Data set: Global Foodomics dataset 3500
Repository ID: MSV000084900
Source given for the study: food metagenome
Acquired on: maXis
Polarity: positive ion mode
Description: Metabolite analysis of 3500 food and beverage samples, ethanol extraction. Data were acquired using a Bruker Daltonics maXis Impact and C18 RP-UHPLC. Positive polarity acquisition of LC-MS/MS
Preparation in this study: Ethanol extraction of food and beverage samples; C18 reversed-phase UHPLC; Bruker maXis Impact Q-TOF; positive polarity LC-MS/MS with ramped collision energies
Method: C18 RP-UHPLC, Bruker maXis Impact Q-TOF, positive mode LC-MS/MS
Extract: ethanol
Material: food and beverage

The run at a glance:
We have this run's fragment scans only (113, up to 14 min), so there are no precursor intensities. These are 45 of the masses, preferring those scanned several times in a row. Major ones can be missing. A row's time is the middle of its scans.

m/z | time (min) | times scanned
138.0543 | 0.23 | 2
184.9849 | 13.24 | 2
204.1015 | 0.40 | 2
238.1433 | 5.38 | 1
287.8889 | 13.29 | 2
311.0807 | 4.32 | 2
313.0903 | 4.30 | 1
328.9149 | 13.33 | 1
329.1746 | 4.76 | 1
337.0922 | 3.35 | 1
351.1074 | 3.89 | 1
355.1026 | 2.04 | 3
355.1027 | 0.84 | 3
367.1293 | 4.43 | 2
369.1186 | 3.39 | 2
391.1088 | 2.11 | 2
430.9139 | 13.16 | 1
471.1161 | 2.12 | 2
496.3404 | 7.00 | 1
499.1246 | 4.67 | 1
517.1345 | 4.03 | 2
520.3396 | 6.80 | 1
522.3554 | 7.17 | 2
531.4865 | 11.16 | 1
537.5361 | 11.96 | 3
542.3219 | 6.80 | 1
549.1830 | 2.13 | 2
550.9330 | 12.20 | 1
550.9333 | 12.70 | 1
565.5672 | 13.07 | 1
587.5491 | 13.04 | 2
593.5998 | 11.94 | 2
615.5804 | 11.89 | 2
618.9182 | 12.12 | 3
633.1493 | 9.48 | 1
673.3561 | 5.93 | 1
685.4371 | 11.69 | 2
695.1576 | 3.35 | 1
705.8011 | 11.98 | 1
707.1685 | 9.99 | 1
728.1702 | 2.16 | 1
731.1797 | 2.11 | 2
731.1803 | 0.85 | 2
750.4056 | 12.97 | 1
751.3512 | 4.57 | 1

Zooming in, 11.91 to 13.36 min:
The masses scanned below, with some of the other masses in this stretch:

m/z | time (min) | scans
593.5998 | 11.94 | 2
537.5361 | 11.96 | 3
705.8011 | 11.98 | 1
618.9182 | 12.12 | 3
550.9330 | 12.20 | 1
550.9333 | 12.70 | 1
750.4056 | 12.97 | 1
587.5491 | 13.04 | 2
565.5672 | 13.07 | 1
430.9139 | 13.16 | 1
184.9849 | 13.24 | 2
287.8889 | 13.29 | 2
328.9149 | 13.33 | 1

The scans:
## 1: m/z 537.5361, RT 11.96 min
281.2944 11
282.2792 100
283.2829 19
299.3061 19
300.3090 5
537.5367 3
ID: [M+H]+ of C34H68N2O2; a weak lead is N-[2-(hexadecanoylamino)ethyl]hexadecanamide, CCCCCCCCCCCCCCCC(=O)NCCNC(=O)CCCCCCCCCCCCCCC or something close to it. Class: Fatty Acyls. A better scan would help confirm this.
Fragment ions: m/z 281.2944 C18H37N2+; m/z 282.2792 C18H36NO+; m/z 537.5367 C34H69N2O2+ precursor

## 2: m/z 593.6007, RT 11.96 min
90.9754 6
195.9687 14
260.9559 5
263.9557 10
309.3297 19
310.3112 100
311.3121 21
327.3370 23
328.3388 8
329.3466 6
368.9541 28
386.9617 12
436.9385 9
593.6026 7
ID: Ion formula probably C38H77N2O2+. This spectrum alone may not be enough to confirm it.

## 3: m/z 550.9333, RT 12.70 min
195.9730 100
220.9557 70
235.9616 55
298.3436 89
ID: Reads as inorganic or metal-containing ion.

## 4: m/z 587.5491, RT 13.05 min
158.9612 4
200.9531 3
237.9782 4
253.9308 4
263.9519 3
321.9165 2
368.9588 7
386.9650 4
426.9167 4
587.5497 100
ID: Reads as inorganic or metal-containing ion.

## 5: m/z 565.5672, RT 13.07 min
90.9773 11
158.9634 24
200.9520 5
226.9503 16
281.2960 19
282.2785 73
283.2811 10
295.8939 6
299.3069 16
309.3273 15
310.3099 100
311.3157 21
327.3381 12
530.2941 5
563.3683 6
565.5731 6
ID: [M+H]+ of C36H72N2O2; probably N-[2-(hexadecanoylamino)ethyl]octadecanamide, CCCCCCCCCCCCCCCCCC(=O)NCCNC(=O)CCCCCCCCCCCCCCC or a near isomer. Class: Fatty Acyls. A better scan would help confirm this.
Fragment ions: m/z 282.2785 C18H36NO+; m/z 310.3099 C20H40NO+

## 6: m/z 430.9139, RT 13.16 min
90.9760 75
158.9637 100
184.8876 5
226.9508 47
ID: Reads as salt cluster ion.

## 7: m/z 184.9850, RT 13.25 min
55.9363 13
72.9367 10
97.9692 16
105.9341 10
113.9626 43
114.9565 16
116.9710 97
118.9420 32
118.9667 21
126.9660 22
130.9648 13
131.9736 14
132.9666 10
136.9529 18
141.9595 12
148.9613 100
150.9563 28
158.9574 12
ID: Reads as inorganic or metal-containing ion.

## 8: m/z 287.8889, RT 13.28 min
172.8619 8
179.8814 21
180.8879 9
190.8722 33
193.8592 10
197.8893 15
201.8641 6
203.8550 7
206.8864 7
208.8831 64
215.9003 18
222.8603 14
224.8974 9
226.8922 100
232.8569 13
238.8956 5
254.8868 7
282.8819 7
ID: Reads as inorganic or metal-containing ion.

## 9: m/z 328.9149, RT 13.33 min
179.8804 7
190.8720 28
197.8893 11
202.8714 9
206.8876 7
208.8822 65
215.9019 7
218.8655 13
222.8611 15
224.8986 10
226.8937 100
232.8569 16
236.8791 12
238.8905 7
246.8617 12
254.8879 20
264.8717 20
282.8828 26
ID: Reads as inorganic or metal-containing ion.

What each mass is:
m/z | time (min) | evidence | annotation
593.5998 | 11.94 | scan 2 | tentatively C38H77N2O2+
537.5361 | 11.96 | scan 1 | tentatively N-[2-(hexadecanoylamino)ethyl]hexadecanamide or an isomer, C34H68N2O2 [M+H]+, usually a lab contaminant
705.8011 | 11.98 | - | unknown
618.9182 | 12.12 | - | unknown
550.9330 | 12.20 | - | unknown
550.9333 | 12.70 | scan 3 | probably an inorganic or metal-containing ion
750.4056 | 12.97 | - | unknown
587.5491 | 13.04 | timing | probably [M+Na]+ of the molecule that gives 565.5672 (likely N-[2-(hexadecanoylamino)ethyl]octadecanamide or an isomer), usually a lab contaminant
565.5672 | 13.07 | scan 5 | likely N-[2-(hexadecanoylamino)ethyl]octadecanamide or an isomer, C36H72N2O2 [M+H]+, usually a lab contaminant
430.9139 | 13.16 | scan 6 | probably a salt cluster ion
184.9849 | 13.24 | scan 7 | probably an inorganic or metal-containing ion
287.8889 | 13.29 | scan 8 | probably an inorganic or metal-containing ion
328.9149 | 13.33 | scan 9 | probably an inorganic or metal-containing ion

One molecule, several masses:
- At 13.07 min, 2 masses probably come from one molecule, likely N-[2-(hexadecanoylamino)ethyl]octadecanamide or an isomer (C36H72N2O2), usually a lab contaminant: 565.5672 [M+H]+ and 587.5491 [M+Na]+.